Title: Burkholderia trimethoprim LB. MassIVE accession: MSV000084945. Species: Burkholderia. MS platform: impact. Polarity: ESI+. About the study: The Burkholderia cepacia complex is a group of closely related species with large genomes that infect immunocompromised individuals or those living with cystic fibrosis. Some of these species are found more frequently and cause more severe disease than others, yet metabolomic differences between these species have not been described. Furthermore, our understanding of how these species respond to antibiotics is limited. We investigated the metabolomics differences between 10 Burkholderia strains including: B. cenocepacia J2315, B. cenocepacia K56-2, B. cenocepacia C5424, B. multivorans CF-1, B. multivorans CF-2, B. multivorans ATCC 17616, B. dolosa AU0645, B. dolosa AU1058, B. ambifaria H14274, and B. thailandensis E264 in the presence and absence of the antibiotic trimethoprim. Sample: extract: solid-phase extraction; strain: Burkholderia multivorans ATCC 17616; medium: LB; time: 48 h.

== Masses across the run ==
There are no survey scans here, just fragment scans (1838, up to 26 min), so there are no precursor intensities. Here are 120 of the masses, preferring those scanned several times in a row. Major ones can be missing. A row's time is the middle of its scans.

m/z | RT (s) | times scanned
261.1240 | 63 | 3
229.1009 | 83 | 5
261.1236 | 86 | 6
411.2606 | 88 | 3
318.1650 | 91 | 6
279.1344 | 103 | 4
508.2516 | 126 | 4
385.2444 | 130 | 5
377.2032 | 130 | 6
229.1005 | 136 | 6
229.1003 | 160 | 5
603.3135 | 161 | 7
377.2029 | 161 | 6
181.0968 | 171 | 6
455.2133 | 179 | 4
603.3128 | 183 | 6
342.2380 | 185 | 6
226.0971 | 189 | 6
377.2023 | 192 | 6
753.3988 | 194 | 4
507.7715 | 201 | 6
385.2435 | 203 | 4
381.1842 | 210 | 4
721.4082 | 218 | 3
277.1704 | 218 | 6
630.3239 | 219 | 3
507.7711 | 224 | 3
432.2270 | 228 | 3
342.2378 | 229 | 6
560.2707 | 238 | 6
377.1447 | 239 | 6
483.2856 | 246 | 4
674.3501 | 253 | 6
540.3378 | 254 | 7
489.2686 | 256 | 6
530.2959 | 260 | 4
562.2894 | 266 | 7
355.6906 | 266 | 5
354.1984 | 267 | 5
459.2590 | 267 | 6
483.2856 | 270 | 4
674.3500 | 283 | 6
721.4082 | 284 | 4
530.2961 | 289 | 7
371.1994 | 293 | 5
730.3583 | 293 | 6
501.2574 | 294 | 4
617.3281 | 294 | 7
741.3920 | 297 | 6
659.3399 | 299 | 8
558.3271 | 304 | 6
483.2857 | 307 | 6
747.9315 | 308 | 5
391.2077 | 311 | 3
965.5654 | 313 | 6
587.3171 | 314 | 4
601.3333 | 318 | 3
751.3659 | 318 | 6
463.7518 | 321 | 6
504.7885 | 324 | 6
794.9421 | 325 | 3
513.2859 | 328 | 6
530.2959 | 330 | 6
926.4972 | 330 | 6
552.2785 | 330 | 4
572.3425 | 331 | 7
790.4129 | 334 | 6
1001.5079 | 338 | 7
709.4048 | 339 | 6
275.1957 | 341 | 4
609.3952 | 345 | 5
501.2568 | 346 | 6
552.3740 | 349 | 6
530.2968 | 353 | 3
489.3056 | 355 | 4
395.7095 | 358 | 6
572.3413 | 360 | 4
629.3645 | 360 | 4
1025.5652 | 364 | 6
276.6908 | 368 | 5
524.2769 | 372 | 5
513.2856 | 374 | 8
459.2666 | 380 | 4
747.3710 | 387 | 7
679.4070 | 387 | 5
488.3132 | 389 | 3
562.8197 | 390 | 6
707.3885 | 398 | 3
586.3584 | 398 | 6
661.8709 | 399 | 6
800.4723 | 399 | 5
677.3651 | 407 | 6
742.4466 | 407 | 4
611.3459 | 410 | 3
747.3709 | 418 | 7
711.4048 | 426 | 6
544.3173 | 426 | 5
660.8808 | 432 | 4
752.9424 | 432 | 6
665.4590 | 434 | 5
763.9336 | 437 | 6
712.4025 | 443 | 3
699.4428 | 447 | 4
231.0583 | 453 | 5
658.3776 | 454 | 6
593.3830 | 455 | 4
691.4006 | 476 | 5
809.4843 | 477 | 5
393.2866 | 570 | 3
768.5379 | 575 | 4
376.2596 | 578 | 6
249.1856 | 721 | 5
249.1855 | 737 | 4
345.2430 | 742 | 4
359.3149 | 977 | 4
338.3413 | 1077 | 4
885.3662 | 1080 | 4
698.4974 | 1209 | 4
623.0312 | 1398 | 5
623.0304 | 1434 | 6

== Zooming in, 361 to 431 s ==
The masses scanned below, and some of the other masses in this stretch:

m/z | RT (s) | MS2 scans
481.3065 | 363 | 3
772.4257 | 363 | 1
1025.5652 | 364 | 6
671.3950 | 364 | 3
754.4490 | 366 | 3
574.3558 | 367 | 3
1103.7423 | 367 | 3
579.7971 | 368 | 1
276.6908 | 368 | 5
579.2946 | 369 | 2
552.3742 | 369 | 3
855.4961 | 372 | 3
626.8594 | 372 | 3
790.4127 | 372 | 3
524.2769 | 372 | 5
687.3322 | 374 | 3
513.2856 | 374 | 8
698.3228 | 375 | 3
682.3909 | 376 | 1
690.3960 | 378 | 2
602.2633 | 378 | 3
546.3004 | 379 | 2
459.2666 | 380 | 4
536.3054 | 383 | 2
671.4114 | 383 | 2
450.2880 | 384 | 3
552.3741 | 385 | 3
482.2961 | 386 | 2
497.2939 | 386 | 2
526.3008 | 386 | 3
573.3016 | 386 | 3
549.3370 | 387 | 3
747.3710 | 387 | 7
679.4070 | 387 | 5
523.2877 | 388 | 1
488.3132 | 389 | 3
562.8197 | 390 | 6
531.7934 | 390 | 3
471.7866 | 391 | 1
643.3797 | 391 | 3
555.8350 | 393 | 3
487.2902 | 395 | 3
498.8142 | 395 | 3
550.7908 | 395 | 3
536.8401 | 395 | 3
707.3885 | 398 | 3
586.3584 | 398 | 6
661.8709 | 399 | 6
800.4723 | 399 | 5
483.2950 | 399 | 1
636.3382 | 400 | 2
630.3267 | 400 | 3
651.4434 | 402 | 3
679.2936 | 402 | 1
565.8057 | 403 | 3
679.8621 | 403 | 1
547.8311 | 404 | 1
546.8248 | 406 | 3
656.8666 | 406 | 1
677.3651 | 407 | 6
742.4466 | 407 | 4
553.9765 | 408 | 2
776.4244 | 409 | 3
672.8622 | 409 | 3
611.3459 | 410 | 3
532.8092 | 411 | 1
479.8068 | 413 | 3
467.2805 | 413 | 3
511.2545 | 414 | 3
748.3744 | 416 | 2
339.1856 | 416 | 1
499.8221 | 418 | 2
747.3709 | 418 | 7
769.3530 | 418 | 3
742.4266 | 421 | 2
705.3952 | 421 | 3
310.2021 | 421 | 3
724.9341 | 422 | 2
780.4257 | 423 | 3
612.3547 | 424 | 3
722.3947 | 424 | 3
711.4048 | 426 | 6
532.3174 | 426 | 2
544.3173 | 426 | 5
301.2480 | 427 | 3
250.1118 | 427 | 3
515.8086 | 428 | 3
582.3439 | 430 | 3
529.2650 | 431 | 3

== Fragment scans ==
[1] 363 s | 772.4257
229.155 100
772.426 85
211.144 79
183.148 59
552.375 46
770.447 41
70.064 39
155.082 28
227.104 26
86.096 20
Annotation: Small ions: 86.096 C5H12N+, 70.064 C4H8N+.

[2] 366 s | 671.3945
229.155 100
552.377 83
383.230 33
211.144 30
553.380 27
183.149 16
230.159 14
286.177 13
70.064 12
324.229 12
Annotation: Small ions: 70.064 C4H8N+.

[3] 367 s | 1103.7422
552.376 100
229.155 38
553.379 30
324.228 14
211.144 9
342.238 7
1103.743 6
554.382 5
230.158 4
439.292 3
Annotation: Ion formula C56H99N10O12+; adduct and structure open. Some main peaks are unassigned, so the spectrum may be mixed.

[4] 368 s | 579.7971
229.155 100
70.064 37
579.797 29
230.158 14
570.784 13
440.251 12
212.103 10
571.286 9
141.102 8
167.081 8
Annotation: Small ions: 70.064 C4H8N+.

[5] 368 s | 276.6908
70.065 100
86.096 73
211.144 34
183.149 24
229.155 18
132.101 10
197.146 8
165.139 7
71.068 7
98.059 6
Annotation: Small ions: 70.065 C4H8N+.

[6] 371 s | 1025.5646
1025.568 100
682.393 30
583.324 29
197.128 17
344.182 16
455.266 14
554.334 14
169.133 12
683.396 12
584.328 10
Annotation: Tentative composition C50H77N10O13+. Estimated probability 0.52.
Assigned peaks:
- 169.133 C9H17N2O+
- 197.128 C10H17N2O2+
- 1025.568 C50H77N10O13+ (precursor)

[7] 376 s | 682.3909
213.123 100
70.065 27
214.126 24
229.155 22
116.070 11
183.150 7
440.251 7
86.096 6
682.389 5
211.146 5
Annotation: Tentative composition C35H52N7O7+. This ion alone may not settle the call. Estimated probability 0.65.
Assigned peaks:
- 70.065 C4H8N+
- 86.096 C5H12N+
- 116.070 C5H10NO2+
- 213.123 C10H17N2O3+
- 229.155 C11H21N2O3+
- 682.389 C35H52N7O7+ (precursor)

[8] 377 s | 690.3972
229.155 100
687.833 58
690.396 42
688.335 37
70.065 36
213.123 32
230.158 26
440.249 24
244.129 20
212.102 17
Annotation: Small ions: 70.065 C4H8N+.

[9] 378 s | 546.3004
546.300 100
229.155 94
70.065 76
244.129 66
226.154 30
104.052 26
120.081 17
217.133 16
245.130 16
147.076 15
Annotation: Small ions: 70.065 C4H8N+.

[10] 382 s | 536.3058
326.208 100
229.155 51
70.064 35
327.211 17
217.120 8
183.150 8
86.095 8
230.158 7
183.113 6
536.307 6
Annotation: Tentative composition C26H42N5O7+. Estimated probability 0.66.
Assigned peaks:
- 70.064 C4H8N+
- 86.095 C5H12N+
- 183.113 C9H15N2O2+
- 217.120 C9H17N2O4+
- 229.155 C11H21N2O3+
- 326.208 C16H28N3O4+
- 536.307 C26H42N5O7+ (precursor)

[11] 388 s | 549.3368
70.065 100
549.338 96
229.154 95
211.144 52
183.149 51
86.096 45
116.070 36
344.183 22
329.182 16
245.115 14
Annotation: Ranked ion formulas (unconfirmed): C30H49N2O5S+, score 0.09. Small ions: 116.070 C5H10NO2+, 86.096 C5H12N+, 70.065 C4H8N+.

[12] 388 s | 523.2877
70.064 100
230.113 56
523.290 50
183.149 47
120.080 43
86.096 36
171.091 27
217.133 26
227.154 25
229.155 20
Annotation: Small ions: 86.096 C5H12N+, 70.064 C4H8N+.

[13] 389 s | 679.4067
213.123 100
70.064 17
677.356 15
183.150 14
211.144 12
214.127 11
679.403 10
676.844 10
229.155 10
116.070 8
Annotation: Small ions: 116.070 C5H10NO2+, 70.064 C4H8N+.

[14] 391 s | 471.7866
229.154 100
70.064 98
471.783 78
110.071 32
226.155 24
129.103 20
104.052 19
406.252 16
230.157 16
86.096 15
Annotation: Small ions: 86.096 C5H12N+, 70.064 C4H8N+.

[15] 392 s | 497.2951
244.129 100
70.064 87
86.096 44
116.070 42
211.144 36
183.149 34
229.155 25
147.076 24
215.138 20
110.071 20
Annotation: Tentative composition C24H41N4O7+. Estimated probability 0.56.
Assigned peaks:
- 70.064 C4H8N+
- 86.096 C5H12N+
- 110.071 C5H8N3+
- 116.070 C5H10NO2+
- 147.076 C5H11N2O3+
- 215.138 C10H19N2O3+
- 229.155 C11H21N2O3+
- 244.129 C10H18N3O4+

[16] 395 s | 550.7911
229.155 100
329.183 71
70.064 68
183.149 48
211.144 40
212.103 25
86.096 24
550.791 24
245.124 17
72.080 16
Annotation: Small ions: 86.096 C5H12N+, 72.080 C4H10N+, 70.064 C4H8N+.

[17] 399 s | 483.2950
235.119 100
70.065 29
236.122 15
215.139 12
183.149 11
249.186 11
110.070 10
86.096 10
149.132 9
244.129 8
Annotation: Small ions: 149.132 C11H17+, 86.096 C5H12N+, 70.065 C4H8N+.

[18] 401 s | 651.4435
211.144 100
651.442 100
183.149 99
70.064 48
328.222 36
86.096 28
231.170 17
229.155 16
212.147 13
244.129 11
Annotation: Ion C33H59N6O7+, likely [M+H]+ of C33H58N6O7; structure open. Estimated probability 0.75.
Assigned peaks:
- 70.064 C4H8N+
- 86.096 C5H12N+
- 229.155 C11H21N2O3+
- 231.170 C11H23N2O3+
- 244.129 C10H18N3O4+
- 328.222 C16H30N3O4+
- 651.442 C33H59N6O7+ (precursor)

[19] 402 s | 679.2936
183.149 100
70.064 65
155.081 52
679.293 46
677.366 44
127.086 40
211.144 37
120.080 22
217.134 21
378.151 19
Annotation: Tentative composition C35H43N4O10+. This spectrum alone may not be enough to confirm it. Estimated probability 0.66.
Structure candidates for C35H42N4O10 [M+H]+, most likely first:
- Hv-NCC-1, COC(=O)C1C(=O)c2c([nH]c(Cc3[nH]c(C=O)c(C)c3CCO)c2C)C1c1[nH]c(CC2NC(=O)C(C(O)CO)=C2C)c(C)c1CCC(=O)O, p=0.22
- something else, p=0.78
Assigned peaks:
- 70.064 C4H8N+
- 127.086 C6H11N2O+
- 155.081 C7H11N2O2+
- 217.134 C13H17N2O+
- 679.293 C35H43N4O10+ (precursor)

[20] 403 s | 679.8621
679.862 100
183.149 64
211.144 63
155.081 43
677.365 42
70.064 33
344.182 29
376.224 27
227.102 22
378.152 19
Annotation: Small ions: 70.064 C4H8N+.

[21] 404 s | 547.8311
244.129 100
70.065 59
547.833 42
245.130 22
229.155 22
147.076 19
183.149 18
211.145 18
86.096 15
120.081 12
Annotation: Small ions: 86.096 C5H12N+, 70.065 C4H8N+.

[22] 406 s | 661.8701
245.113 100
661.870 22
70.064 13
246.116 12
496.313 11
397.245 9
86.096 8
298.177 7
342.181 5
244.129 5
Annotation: Small ions: 86.096 C5H12N+, 70.064 C4H8N+.

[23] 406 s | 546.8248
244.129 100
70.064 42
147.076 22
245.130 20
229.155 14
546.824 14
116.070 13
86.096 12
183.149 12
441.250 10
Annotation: Small ions: 116.070 C5H10NO2+, 86.096 C5H12N+, 70.064 C4H8N+.

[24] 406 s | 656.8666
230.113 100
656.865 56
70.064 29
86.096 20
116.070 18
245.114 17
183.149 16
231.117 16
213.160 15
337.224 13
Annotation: Small ions: 116.070 C5H10NO2+, 86.096 C5H12N+, 70.064 C4H8N+.

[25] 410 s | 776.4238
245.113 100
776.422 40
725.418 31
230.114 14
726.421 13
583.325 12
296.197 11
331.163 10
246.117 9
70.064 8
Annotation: Small ions: 70.064 C4H8N+.

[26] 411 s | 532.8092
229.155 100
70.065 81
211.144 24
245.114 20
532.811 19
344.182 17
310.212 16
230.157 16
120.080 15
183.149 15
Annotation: Small ions: 70.065 C4H8N+.

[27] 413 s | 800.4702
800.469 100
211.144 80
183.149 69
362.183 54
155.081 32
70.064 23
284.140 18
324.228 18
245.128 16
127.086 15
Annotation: Small ions: 70.064 C4H8N+.

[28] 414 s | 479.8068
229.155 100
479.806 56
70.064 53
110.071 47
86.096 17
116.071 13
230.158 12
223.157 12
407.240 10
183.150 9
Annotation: Small ions: 116.071 C5H10NO2+, 86.096 C5H12N+, 70.064 C4H8N+.

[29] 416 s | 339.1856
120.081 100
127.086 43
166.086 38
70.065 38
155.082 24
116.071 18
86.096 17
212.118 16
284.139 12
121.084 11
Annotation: Small ions: 116.071 C5H10NO2+, 86.096 C5H12N+, 70.065 C4H8N+.

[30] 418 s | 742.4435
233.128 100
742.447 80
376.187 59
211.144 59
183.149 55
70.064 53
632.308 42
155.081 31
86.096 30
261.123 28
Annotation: Ion C38H60N7O8+, likely [M+H]+ of C38H59N7O8; structure open. Estimated probability 0.78.
Structure candidates for C38H59N7O8 [M+H]+, most likely first:
- CCC(C)C(NC(=O)C(NC(=O)C1CCCN1C(=O)C(Cc1ccccc1)NC(=O)C1CCCN1C(=O)CN)C(C)CC)C(=O)NC(C(=O)O)C(C)C, p=0.27
- CCC(C)C(NC(=O)C1CCCN1C(=O)C(Cc1ccccc1)NC(=O)C1CCCN1C(=O)CN)C(=O)NC(CC(C)C)C(=O)NC(C(=O)O)C(C)C, p=0.10
- something else, p=0.63
Assigned peaks:
- 70.064 C4H8N+
- 86.096 C5H12N+
- 155.081 C7H11N2O2+
- 233.128 C13H17N2O2+
- 261.123 C14H17N2O3+
- 742.447 C38H60N7O8+ (precursor)

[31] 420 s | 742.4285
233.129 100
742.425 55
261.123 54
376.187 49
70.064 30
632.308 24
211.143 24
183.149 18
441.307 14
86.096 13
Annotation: Small ions: 86.096 C5H12N+, 70.064 C4H8N+.

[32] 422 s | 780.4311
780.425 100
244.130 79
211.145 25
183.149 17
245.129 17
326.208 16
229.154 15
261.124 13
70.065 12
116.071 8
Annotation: Small ions: 116.071 C5H10NO2+, 70.065 C4H8N+.

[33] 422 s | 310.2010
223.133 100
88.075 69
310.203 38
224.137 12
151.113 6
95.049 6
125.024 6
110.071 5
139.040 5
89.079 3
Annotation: Ranked ion formulas (unconfirmed): C17H28NO4+, score 0.80. Under C17H28NO4+: fragment formulas: 223.133 C13H19O3+, 139.040 C7H7O3+, 125.024 C6H5O3+, 95.049 C6H7O+, 88.075 C4H10NO+.

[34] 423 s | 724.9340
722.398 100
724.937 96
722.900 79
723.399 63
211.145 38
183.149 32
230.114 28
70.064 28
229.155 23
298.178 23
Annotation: Small ions: 70.064 C4H8N+.

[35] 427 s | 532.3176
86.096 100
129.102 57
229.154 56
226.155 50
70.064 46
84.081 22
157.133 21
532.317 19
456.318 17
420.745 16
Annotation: Small ions: 86.096 C5H12N+, 84.081 C5H10N+, 70.064 C4H8N+.

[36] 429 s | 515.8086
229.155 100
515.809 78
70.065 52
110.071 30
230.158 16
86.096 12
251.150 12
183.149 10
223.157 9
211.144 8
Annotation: Small ions: 86.096 C5H12N+, 70.065 C4H8N+.

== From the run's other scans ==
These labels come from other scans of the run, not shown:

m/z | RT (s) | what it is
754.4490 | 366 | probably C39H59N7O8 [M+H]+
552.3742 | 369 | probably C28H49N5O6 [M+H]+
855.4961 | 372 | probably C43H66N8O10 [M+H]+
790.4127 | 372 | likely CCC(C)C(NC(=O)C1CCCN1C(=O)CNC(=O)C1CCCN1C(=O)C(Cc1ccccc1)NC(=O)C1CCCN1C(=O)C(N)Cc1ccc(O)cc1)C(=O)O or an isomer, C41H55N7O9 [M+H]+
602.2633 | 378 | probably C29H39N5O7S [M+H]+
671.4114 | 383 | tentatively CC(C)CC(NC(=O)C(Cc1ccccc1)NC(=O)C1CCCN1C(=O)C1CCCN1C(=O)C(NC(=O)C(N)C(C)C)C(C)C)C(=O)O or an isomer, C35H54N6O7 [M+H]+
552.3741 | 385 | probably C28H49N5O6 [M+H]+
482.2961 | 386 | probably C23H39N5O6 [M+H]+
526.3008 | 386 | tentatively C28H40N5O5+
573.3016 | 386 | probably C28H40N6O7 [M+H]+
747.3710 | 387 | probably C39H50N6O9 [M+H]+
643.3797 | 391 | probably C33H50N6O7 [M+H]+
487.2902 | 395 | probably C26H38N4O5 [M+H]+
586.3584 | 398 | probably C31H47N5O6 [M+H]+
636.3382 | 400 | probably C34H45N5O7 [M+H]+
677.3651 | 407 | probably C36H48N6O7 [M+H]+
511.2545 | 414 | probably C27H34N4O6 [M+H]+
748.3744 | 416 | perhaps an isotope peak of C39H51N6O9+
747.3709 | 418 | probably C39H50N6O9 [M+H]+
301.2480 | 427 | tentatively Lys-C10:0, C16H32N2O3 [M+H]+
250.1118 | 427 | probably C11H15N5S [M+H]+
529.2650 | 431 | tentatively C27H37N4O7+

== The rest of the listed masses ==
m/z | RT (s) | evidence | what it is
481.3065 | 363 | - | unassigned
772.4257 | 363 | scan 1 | unassigned
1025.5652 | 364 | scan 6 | tentatively C50H77N10O13+
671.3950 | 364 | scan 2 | unassigned
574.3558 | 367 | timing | probably [M+Na]+ of the molecule that gives 552.3742 (C28H49N5O6)
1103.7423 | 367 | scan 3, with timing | probably [2M+H]+ of the molecule that gives 552.3742 (C28H49N5O6)
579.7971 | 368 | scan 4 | unassigned
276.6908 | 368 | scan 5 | unassigned
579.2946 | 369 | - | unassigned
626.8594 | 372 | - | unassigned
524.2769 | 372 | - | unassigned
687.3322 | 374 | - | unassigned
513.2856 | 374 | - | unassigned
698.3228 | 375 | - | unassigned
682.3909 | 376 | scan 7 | tentatively C35H52N7O7+
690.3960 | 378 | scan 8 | unassigned
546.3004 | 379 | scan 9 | unassigned
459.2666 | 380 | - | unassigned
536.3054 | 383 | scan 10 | tentatively C26H42N5O7+
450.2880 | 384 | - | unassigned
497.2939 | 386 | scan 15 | tentatively C24H41N4O7+
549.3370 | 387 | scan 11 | unassigned
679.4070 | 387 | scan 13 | unassigned
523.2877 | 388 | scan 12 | unassigned
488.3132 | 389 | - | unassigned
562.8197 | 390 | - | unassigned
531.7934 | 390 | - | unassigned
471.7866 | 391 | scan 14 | unassigned
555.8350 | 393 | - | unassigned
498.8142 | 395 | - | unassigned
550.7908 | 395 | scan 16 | unassigned
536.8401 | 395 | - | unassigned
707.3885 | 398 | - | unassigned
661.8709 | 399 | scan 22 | unassigned
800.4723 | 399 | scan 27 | unassigned
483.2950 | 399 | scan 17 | unassigned
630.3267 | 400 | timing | probably [M+2Na-H]+ of the molecule that gives 586.3584 (C31H47N5O6)
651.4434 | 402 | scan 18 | probably C33H58N6O7 [M+H]+
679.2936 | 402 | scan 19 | tentatively C35H43N4O10+
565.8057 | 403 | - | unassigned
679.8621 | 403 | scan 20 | unassigned
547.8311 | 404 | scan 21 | unassigned
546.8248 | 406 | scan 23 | unassigned
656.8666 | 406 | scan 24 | unassigned
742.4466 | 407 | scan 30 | probably C38H59N7O8 [M+H]+
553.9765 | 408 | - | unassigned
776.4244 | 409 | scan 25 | unassigned
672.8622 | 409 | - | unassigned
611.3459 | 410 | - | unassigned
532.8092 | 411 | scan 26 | unassigned
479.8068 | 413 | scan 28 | unassigned
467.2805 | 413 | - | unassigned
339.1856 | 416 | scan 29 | unassigned
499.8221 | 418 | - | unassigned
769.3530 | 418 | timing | probably [M+Na]+ of the molecule that gives 747.3709 (C39H50N6O9)
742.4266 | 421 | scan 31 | unassigned
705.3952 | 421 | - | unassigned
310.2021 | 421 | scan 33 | unassigned
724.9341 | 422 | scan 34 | unassigned
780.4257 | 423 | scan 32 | unassigned
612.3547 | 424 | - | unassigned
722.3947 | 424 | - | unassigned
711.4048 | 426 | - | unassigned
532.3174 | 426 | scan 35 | unassigned
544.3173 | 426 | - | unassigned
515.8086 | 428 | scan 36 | unassigned
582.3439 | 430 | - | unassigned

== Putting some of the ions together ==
- At 369 s, 3 masses probably come from one molecule, C28H49N5O6: 552.3742 [M+H]+, 574.3558 [M+Na]+ and 1103.7423 [2M+H]+.
- At 398 s, 2 masses probably come from one molecule, C31H47N5O6: 586.3584 [M+H]+ and 630.3267 [M+2Na-H]+.
- At 418 s, 2 masses probably come from one molecule, C39H50N6O9: 747.3709 [M+H]+ and 769.3530 [M+Na]+.